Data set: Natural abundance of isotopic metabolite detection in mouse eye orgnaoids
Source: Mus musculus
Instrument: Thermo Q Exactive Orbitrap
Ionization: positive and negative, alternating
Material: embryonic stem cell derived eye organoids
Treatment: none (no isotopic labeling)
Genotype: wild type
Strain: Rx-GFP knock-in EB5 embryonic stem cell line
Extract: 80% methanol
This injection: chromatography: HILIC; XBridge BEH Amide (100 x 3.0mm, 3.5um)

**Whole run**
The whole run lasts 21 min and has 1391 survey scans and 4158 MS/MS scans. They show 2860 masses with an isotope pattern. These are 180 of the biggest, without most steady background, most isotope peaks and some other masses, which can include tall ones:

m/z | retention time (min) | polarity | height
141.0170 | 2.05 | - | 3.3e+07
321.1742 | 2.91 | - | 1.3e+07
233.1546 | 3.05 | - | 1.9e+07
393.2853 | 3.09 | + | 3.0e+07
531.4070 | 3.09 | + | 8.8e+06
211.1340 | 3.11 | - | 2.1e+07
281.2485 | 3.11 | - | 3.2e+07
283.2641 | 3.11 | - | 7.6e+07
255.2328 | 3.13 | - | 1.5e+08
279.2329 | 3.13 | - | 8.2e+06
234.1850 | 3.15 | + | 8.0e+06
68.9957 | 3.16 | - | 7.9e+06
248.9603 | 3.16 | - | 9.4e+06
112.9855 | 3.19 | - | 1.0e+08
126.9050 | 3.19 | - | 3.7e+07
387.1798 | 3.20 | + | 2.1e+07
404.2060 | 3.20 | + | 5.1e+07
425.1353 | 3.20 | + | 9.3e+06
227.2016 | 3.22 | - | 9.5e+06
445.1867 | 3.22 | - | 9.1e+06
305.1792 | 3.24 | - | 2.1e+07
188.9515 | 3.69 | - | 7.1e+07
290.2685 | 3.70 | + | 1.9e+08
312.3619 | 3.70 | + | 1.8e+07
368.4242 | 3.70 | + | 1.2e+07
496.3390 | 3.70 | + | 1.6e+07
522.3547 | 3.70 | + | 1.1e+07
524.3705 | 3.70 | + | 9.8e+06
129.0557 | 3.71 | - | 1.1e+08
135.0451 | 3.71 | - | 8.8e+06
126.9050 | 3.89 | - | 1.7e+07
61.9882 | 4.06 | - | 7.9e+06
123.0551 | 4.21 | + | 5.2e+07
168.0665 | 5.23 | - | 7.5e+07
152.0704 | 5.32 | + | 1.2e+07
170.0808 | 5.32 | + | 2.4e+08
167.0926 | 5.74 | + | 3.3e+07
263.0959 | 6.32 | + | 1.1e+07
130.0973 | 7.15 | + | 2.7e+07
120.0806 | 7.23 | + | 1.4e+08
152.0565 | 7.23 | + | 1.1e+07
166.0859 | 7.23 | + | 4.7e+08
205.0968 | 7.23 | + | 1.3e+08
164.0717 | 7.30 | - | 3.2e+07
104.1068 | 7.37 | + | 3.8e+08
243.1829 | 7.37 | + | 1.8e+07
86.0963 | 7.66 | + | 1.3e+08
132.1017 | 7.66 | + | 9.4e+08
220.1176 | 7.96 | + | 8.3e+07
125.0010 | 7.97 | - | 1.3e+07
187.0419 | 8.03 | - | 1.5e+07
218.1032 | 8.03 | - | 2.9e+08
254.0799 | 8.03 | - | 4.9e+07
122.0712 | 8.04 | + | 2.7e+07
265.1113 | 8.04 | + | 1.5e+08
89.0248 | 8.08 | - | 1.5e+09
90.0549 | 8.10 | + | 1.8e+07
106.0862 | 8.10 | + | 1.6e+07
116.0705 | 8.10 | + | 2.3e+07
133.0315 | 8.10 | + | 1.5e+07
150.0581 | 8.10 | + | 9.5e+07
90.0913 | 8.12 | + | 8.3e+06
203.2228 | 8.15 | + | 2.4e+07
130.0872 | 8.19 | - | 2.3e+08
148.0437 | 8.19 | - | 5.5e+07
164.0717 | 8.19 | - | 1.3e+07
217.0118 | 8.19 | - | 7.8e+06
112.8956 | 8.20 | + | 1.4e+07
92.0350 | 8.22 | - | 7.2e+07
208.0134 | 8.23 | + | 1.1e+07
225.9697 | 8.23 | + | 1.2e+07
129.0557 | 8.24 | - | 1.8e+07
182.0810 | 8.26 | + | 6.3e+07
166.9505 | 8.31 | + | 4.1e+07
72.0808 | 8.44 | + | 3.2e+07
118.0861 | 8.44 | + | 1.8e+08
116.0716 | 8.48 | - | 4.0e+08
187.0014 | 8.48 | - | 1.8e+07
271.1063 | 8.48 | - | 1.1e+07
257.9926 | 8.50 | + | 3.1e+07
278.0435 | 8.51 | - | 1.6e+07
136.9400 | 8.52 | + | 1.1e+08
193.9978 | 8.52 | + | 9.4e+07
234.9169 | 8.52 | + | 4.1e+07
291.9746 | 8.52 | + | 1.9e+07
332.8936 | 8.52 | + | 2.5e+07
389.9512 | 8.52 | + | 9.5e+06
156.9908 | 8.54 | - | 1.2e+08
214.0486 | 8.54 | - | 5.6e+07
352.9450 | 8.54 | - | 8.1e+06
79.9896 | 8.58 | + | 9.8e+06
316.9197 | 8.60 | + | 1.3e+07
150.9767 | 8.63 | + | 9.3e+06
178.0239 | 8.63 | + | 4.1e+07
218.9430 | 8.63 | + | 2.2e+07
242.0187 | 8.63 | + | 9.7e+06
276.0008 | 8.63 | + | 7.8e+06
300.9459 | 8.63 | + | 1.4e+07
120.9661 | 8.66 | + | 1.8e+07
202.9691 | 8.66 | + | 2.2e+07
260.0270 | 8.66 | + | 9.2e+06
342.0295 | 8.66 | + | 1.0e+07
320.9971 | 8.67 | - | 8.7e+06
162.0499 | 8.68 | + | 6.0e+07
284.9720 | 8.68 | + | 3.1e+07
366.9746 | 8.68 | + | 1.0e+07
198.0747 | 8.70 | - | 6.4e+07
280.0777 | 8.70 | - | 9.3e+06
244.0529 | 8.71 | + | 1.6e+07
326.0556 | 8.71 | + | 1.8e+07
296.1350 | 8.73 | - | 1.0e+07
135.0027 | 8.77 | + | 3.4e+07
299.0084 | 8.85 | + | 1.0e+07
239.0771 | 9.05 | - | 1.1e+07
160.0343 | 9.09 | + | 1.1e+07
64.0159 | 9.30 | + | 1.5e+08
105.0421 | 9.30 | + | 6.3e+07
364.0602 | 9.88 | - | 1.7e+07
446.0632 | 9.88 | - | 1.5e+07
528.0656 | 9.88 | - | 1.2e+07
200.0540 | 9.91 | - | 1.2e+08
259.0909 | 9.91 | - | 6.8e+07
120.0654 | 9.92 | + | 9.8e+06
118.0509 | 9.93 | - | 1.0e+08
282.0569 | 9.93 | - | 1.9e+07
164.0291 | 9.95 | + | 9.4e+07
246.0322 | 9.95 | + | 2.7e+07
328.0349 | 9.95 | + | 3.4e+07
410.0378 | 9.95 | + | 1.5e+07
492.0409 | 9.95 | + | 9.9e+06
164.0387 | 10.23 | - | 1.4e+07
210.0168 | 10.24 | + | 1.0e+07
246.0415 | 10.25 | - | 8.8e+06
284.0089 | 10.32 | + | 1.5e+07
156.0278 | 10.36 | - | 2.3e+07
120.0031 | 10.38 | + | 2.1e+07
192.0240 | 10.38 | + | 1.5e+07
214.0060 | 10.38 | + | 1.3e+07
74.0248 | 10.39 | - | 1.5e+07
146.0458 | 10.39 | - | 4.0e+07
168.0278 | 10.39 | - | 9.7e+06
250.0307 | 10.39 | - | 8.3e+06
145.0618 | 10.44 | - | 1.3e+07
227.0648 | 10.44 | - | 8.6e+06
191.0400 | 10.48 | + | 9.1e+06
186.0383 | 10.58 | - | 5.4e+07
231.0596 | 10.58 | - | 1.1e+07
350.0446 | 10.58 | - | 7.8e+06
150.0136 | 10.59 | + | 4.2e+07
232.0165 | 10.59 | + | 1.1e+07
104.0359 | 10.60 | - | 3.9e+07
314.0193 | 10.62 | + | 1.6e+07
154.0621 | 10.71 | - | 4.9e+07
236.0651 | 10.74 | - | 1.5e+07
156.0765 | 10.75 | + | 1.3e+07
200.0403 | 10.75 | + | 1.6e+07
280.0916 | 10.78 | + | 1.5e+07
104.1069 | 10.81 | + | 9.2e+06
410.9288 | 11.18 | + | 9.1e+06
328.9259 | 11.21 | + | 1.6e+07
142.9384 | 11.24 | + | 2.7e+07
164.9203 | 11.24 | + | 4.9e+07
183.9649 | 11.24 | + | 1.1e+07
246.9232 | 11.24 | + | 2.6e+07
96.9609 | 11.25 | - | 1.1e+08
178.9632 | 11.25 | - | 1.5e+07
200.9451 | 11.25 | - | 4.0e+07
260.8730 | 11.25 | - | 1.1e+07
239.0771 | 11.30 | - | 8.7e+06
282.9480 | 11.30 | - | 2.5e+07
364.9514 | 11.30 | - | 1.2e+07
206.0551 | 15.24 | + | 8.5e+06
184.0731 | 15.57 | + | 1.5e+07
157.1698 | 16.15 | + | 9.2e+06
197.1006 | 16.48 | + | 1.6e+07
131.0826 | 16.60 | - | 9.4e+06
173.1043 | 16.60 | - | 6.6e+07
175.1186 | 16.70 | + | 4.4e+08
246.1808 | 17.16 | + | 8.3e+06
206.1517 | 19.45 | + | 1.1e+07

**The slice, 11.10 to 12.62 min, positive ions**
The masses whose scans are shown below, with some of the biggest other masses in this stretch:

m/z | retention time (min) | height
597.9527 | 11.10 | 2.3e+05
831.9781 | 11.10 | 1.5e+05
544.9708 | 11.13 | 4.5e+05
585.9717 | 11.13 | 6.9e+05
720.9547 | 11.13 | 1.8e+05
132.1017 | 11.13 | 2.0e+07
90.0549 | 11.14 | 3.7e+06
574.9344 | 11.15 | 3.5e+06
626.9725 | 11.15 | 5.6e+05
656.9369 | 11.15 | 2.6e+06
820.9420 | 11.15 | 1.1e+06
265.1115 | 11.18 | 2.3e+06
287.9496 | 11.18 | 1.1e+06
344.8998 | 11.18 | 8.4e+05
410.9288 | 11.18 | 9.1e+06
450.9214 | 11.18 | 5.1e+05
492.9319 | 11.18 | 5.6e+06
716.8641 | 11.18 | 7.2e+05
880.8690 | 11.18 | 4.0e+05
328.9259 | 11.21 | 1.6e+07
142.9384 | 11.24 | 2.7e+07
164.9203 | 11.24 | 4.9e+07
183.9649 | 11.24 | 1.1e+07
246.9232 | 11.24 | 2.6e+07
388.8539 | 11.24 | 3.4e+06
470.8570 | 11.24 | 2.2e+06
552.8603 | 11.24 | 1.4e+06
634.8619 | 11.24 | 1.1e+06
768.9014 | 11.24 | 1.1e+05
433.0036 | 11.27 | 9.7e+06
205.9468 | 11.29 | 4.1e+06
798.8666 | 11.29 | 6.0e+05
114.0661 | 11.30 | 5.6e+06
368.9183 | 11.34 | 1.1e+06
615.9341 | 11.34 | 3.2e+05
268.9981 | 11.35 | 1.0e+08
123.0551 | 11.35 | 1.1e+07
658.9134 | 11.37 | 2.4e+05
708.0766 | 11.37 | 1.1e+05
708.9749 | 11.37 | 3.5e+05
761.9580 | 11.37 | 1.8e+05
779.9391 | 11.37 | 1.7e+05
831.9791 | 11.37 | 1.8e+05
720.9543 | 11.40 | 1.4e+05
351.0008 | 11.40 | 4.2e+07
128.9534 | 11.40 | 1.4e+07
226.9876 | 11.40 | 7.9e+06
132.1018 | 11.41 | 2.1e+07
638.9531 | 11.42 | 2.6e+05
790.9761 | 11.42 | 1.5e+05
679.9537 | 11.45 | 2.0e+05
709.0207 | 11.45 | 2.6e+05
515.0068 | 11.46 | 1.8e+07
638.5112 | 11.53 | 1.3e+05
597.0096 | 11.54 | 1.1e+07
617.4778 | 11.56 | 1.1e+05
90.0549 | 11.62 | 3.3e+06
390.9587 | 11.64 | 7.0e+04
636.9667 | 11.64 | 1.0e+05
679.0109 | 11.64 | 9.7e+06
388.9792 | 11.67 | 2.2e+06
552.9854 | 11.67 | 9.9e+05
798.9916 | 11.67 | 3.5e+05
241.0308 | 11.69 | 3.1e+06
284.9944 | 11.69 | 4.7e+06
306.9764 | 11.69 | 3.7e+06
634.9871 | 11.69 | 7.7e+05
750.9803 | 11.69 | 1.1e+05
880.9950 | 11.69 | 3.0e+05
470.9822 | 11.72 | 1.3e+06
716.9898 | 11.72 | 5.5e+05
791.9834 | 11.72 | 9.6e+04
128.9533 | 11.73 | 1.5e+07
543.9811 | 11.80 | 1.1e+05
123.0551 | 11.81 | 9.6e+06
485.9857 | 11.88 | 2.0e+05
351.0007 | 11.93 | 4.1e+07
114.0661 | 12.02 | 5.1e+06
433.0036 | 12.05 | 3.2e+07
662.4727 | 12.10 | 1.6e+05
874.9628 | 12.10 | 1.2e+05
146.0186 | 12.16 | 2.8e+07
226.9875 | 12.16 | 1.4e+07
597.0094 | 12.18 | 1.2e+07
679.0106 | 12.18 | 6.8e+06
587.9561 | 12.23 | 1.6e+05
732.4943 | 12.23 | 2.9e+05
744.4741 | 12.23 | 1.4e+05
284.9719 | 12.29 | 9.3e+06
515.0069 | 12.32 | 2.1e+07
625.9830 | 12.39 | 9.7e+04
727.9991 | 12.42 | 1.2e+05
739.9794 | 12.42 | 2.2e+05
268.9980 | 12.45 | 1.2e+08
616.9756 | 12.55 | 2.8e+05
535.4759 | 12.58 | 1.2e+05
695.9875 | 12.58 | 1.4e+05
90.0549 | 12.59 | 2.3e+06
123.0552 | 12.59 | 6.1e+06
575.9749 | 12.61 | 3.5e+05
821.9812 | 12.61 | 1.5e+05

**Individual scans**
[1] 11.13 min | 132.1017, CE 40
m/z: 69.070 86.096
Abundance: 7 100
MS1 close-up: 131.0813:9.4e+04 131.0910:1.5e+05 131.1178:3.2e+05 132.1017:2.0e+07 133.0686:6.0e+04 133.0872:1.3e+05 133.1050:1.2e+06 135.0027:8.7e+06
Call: C6H14NO2+; most likely C6H13NO2 as [M+H]+. No structure assigned. Class: Carboxylic acids and derivatives.
Peak formulas, by exact mass:
- 86.096 C5H12N+ loss of CH2O2
- 69.070 C5H9+ loss of CH5NO2
Possible structures for C6H13NO2 [M+H]+ (probability):
- Isoleucine, CCC(C)C(N)C(=O)O: 23%
- Leucine, CC(C)CC(N)C(=O)O: 12%
- Norleucine, CCCCC(N)C(=O)O: 4%
- other: 61%

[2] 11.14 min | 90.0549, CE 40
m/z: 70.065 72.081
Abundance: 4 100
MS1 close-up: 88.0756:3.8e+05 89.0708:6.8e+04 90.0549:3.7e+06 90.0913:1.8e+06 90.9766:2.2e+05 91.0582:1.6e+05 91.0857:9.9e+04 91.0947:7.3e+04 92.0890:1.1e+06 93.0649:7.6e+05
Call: Ion formula probably C3H8NO2+. Some main peaks are unassigned, so the spectrum may be mixed.

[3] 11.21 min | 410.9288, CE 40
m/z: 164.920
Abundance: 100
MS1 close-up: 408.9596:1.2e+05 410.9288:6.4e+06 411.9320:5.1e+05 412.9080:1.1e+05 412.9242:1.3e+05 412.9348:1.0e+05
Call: Likely inorganic or metal-containing ion.

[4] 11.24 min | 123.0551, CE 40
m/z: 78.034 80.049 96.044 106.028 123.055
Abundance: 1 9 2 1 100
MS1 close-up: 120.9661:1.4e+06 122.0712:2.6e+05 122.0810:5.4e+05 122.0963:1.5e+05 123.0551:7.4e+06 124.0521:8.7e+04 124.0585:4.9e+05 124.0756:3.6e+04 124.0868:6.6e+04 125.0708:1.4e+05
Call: Tentatively Nicotinamide, NC(=O)c1cccnc1 (C6H6N2O, [M+H]+).
Peak formulas, by exact mass:
- 123.055 precursor
- 106.028 C6H4NO+ loss of NH3
- 96.044 C5H6NO+ loss of HCN
- 80.049 C5H6N+ loss of HNCO
- 78.034 C5H4N+ loss of CH3NO
Possible structures for C6H6N2O [M+H]+ (probability):
- Nicotinamide, NC(=O)c1cccnc1: 62%
- other: 38%

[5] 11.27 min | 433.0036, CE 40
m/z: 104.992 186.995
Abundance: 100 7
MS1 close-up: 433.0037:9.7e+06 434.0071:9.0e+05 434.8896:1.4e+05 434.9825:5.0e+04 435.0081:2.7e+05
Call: Likely salt cluster ion: C10H15O10Na6+.

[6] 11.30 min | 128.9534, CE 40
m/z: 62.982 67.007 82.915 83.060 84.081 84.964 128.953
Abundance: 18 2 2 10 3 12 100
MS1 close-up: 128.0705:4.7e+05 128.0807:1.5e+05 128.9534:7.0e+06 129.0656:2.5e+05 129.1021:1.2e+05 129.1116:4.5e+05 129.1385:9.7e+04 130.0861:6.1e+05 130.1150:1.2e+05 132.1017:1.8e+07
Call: Likely inorganic or metal-containing ion.

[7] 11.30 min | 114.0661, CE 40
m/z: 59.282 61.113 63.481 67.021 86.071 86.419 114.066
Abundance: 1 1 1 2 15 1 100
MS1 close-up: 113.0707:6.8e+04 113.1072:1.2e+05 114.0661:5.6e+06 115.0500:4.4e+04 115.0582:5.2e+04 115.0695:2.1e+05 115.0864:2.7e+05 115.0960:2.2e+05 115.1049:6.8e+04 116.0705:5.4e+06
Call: C4H8N3O+; most likely C4H7N3O as [M+H]+. No structure assigned. This scan alone may not settle the call.
Peak formulas, by exact mass:
- 114.066 precursor
- 86.071 C3H8N3+ loss of CO

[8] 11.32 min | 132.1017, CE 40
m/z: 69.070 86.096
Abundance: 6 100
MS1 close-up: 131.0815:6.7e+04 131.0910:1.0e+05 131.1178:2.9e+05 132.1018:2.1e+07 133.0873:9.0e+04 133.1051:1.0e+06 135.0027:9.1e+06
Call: C6H14NO2+; most likely C6H13NO2 as [M+H]+. No structure assigned.
Peak formulas, by exact mass:
- 86.096 C5H12N+ loss of CH2O2
- 69.070 C5H9+ loss of CH5NO2
Possible structures for C6H13NO2 [M+H]+ (probability):
- Isoleucine, CCC(C)C(N)C(=O)O: 23%
- Leucine, CC(C)CC(N)C(=O)O: 12%
- Norleucine, CCCCC(N)C(=O)O: 4%
- other: 61%

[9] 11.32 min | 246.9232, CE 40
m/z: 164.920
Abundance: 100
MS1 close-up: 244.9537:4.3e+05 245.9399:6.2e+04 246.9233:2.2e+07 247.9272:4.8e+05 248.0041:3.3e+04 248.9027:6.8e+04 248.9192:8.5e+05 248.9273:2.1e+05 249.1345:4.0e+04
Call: Likely inorganic or metal-containing ion.

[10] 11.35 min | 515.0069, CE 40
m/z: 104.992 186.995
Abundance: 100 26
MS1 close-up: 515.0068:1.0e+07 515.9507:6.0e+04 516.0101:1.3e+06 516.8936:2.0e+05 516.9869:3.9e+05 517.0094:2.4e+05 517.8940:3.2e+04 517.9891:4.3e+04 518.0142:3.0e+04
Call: Likely salt cluster ion: C12H18O12Na7+.

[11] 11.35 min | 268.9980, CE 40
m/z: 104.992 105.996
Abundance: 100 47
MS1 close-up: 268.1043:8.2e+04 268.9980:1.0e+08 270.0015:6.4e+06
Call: Likely salt cluster ion: C6H9O6Na4+.

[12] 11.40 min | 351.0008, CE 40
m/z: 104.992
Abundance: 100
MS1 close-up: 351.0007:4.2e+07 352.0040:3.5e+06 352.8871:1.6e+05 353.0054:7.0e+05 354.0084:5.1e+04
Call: Likely salt cluster ion: C8H12O8Na5+.

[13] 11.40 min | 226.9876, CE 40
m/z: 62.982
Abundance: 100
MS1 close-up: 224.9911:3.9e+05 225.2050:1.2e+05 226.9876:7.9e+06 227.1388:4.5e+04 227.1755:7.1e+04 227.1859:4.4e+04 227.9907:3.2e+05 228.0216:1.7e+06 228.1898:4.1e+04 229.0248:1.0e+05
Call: Likely salt cluster ion: C4H7O5Na4+.

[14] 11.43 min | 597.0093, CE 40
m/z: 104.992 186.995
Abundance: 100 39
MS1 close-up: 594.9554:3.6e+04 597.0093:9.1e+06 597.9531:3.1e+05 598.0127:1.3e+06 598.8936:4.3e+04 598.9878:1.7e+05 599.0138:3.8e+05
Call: Likely salt cluster ion: C14H21O14Na8+.

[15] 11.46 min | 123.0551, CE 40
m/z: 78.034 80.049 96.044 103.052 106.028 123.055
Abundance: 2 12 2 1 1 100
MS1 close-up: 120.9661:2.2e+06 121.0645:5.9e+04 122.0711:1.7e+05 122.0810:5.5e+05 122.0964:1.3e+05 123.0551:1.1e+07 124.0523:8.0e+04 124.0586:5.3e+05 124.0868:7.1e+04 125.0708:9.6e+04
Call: Tentatively Nicotinamide, NC(=O)c1cccnc1 (C6H6N2O, [M+H]+). Class: Pyridines and derivatives.
Peak formulas, by exact mass:
- 123.055 precursor
- 106.028 C6H4NO+ loss of NH3
- 96.044 C5H6NO+ loss of HCN
- 80.049 C5H6N+ loss of HNCO
- 78.034 C5H4N+ loss of CH3NO
Possible structures for C6H6N2O [M+H]+ (probability):
- Nicotinamide, NC(=O)c1cccnc1: 61%
- other: 39%

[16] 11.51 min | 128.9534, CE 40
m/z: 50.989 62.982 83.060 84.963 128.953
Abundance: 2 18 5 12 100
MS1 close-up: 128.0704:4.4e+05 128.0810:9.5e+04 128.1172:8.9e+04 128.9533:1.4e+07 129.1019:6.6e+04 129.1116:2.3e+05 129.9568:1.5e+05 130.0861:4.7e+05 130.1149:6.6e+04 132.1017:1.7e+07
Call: Likely inorganic or metal-containing ion.

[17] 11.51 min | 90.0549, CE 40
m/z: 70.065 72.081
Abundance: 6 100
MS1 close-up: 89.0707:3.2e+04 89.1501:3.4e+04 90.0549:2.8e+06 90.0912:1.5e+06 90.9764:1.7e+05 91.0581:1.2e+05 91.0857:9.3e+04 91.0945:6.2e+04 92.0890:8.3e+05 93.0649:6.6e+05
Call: Ion formula C3H8NO2+; adduct and structure open. Some main peaks are unassigned, so the spectrum may be mixed.

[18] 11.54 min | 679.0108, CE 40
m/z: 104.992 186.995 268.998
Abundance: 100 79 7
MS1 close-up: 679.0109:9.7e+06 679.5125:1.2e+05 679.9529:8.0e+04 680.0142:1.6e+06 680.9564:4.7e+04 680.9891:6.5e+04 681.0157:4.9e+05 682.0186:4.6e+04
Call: Likely salt cluster ion: C16H24O16Na9+.

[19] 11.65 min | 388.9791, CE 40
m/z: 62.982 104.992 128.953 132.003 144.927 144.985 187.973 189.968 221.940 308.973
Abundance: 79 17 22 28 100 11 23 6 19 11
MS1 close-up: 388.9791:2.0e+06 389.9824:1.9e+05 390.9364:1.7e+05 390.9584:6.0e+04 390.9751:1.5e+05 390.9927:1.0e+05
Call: Likely inorganic or metal-containing ion.

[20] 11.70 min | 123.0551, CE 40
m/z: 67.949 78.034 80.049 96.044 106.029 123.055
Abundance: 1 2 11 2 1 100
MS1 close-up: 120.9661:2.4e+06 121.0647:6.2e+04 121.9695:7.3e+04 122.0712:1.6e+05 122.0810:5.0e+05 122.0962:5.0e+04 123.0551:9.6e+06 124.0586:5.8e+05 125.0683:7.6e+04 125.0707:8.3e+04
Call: Tentatively Nicotinamide, NC(=O)c1cccnc1 (C6H6N2O, [M+H]+).
Peak formulas, by exact mass:
- 123.055 precursor
- 106.029 C6H4NO+ loss of NH3
- 96.044 C5H6NO+ loss of HCN
- 80.049 C5H6N+ loss of HNCO
- 78.034 C5H4N+ loss of CH3NO
Possible structures for C6H6N2O [M+H]+ (probability):
- Nicotinamide, NC(=O)c1cccnc1: 61%
- other: 39%

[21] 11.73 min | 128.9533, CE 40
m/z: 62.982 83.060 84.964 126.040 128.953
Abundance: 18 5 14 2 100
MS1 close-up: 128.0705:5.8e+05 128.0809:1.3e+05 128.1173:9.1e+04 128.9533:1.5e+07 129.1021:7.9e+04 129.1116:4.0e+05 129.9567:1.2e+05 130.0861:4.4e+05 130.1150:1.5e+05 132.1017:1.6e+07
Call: Likely inorganic or metal-containing ion.

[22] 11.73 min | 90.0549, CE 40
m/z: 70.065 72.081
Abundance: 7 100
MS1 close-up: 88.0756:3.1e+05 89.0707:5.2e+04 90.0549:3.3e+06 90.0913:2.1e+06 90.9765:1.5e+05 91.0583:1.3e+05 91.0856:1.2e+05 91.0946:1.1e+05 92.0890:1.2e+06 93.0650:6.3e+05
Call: Ion formula probably C3H8NO2+. Some main peaks are unassigned, so the spectrum may be mixed.

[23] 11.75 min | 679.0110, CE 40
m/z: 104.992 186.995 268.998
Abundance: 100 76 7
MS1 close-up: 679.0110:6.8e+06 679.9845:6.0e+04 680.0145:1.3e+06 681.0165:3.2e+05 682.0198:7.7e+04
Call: Likely salt cluster ion: C16H24O16Na9+.

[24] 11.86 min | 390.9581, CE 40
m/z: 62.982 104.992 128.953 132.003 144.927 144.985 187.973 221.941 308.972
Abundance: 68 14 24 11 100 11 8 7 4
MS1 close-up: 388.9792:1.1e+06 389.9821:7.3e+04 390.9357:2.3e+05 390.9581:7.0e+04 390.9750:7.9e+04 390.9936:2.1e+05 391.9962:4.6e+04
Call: Likely inorganic or metal-containing ion. The spectrum may be mixed.

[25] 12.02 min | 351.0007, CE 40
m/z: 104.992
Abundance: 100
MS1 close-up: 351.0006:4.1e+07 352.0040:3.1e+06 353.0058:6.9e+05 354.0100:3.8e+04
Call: Likely salt cluster ion: C8H12O8Na5+.

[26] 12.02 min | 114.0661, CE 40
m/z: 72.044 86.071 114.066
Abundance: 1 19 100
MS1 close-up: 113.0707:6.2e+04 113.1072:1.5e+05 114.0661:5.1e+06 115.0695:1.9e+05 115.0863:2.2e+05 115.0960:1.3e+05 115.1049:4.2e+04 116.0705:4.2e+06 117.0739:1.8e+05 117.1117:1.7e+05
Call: [M+H]+ of C4H7N3O; probably Creatinine, CN1CC(=O)NC1=N or a near isomer.
Peak formulas, by exact mass:
- 114.066 precursor
- 86.071 C3H8N3+ loss of CO
- 72.044 C3H6NO+ loss of CH2N2
Possible structures (probability):
- Creatinine, CN1CC(=O)NC1=N as [M+H]+: 36%
- Creatine, CN(CC(=O)O)C(=N)N as [M+H-H2O]+: 5%
- other: 59%

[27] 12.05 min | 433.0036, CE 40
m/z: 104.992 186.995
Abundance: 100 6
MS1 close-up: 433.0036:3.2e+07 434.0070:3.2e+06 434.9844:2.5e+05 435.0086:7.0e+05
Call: Likely salt cluster ion: C10H15O10Na6+.

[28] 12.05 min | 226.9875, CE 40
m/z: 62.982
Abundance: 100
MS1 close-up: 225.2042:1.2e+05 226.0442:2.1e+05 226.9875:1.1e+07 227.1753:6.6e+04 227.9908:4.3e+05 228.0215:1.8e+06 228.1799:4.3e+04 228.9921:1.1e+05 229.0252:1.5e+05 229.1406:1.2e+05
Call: Likely salt cluster ion: C4H7O5Na4+.

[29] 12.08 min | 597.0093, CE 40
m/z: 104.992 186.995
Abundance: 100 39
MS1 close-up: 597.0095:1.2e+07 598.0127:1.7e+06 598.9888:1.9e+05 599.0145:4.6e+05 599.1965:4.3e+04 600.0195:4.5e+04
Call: Likely salt cluster ion: C14H21O14Na8+.

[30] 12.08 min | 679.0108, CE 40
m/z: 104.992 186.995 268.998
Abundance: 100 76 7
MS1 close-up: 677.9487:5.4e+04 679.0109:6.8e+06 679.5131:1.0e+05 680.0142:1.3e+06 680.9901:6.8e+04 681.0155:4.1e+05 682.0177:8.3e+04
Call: Likely salt cluster ion: C16H24O16Na9+.

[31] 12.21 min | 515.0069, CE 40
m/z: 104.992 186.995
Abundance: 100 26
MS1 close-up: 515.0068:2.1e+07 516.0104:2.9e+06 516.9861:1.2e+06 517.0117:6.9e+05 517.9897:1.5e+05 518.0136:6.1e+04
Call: Likely salt cluster ion: C12H18O12Na7+.

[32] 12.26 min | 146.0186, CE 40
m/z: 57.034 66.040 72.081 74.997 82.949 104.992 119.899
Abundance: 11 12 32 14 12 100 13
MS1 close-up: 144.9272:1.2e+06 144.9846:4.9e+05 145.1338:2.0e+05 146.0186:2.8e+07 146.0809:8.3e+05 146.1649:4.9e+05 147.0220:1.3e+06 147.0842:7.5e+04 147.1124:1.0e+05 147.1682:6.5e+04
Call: Formula: undetermined. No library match.

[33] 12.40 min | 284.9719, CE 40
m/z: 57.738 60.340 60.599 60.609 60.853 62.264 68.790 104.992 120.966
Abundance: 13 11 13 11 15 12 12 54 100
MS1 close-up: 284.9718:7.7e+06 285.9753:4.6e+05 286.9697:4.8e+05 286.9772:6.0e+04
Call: Likely salt cluster ion: C4H9O8PNa3+.

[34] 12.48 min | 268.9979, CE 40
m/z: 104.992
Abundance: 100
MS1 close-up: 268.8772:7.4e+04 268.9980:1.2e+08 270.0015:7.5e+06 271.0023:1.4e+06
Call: Likely salt cluster ion: C6H9O6Na4+. This scan alone may not settle the call.

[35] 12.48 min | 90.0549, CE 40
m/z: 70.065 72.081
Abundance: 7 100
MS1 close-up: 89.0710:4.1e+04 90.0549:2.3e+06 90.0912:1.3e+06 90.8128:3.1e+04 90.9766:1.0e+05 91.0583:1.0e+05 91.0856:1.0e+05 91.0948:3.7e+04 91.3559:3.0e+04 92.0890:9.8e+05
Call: Ion formula probably C3H8NO2+. Some main peaks are unassigned, so the spectrum may be mixed.

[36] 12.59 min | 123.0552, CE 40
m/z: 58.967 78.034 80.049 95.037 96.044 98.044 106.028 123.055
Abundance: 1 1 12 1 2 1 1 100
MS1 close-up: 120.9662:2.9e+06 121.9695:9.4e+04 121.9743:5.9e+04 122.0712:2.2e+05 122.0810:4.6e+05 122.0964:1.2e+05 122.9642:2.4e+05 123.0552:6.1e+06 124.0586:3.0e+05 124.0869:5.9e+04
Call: Tentatively Nicotinamide, NC(=O)c1cccnc1 (C6H6N2O, [M+H]+).
Peak formulas, by exact mass:
- 123.055 precursor
- 106.028 C6H4NO+ loss of NH3
- 96.044 C5H6NO+ loss of HCN
- 80.049 C5H6N+ loss of HNCO
- 78.034 C5H4N+ loss of CH3NO
Possible structures for C6H6N2O [M+H]+ (probability):
- Nicotinamide, NC(=O)c1cccnc1: 60%
- other: 40%

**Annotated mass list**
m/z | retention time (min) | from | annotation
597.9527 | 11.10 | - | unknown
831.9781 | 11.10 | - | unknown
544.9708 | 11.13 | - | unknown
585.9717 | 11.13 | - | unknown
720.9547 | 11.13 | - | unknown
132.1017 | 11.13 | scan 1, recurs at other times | probably C6H13NO2 [M+H]+ (perhaps background, or a peak's tail)
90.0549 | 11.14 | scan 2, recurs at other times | tentatively C3H8NO2+ (the spectrum may be mixed) (perhaps background, or a peak's tail)
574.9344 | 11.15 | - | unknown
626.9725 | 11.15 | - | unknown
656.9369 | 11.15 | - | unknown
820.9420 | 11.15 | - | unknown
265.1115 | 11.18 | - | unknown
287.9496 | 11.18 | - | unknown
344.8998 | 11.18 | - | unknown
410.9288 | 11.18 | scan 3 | probably an inorganic or metal-containing ion
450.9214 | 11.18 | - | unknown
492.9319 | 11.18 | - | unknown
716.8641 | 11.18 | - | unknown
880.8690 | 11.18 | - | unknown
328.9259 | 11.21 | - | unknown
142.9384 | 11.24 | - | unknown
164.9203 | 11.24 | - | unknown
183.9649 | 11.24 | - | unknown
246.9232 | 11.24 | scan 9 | probably an inorganic or metal-containing ion
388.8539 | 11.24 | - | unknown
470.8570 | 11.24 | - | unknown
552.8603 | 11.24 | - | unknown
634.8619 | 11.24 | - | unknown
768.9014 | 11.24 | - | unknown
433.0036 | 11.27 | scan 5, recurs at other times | probably a salt cluster ion (perhaps background, or a peak's tail)
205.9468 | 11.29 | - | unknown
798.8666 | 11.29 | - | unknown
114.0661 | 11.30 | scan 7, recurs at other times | probably C4H7N3O [M+H]+ (perhaps background, or a peak's tail)
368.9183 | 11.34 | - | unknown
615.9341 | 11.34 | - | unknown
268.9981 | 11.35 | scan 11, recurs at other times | probably a salt cluster ion (perhaps background, or a peak's tail)
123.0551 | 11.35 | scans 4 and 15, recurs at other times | tentatively Nicotinamide, C6H6N2O [M+H]+ (perhaps background, or a peak's tail)
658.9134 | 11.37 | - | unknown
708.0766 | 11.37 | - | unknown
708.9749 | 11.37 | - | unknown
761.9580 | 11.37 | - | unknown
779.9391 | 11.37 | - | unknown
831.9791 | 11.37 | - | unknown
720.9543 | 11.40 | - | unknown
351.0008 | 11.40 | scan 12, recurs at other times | probably a salt cluster ion (perhaps background, or a peak's tail)
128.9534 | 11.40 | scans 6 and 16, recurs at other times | probably an inorganic or metal-containing ion (perhaps background, or a peak's tail)
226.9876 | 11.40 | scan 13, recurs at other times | probably a salt cluster ion (perhaps background, or a peak's tail)
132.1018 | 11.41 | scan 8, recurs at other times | probably C6H13NO2 [M+H]+ (perhaps background, or a peak's tail)
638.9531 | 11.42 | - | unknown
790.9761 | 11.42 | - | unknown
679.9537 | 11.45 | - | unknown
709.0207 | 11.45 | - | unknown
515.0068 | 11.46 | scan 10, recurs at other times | probably a salt cluster ion (perhaps background, or a peak's tail)
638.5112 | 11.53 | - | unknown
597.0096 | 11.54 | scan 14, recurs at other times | probably a salt cluster ion (perhaps background, or a peak's tail)
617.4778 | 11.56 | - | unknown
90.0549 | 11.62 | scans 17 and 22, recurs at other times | probably C3H8NO2+ (the spectrum may be mixed) (perhaps background, or a peak's tail)
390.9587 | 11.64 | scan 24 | probably an inorganic or metal-containing ion
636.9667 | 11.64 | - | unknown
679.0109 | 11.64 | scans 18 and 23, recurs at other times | probably a salt cluster ion (perhaps background, or a peak's tail)
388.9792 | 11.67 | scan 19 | probably an inorganic or metal-containing ion
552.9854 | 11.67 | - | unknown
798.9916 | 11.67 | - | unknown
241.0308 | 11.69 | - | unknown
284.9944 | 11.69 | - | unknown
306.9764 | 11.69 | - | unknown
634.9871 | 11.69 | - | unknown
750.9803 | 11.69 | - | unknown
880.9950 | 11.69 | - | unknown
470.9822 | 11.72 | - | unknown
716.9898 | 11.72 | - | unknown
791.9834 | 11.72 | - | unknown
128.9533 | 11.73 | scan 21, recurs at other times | probably an inorganic or metal-containing ion (perhaps background, or a peak's tail)
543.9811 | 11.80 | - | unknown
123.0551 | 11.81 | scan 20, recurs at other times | tentatively Nicotinamide, C6H6N2O [M+H]+ (perhaps background, or a peak's tail)
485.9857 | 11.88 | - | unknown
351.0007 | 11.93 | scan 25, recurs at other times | probably a salt cluster ion (perhaps background, or a peak's tail)
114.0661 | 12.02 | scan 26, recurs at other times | likely Creatinine or an isomer, C4H7N3O [M+H]+ (perhaps background, or a peak's tail)
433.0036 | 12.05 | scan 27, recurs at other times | probably a salt cluster ion (perhaps background, or a peak's tail)
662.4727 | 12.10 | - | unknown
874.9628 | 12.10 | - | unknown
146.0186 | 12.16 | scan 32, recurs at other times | unknown (perhaps background, or a peak's tail)
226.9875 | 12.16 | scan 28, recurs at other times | probably a salt cluster ion (perhaps background, or a peak's tail)
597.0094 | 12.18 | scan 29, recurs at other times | probably a salt cluster ion (perhaps background, or a peak's tail)
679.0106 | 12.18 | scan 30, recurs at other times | probably a salt cluster ion (perhaps background, or a peak's tail)
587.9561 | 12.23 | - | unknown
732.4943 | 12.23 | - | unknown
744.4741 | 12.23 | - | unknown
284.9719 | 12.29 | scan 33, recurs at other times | probably a salt cluster ion (perhaps background, or a peak's tail)
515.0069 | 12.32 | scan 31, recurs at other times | probably a salt cluster ion (perhaps background, or a peak's tail)
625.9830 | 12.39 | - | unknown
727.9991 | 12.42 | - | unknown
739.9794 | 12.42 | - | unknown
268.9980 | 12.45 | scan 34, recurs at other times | probably a salt cluster ion (perhaps background, or a peak's tail)
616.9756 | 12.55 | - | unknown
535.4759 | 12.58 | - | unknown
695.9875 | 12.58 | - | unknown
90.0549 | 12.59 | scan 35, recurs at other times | tentatively C3H8NO2+ (the spectrum may be mixed) (perhaps background, or a peak's tail)
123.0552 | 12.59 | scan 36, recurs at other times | tentatively Nicotinamide, C6H6N2O [M+H]+ (perhaps background, or a peak's tail)
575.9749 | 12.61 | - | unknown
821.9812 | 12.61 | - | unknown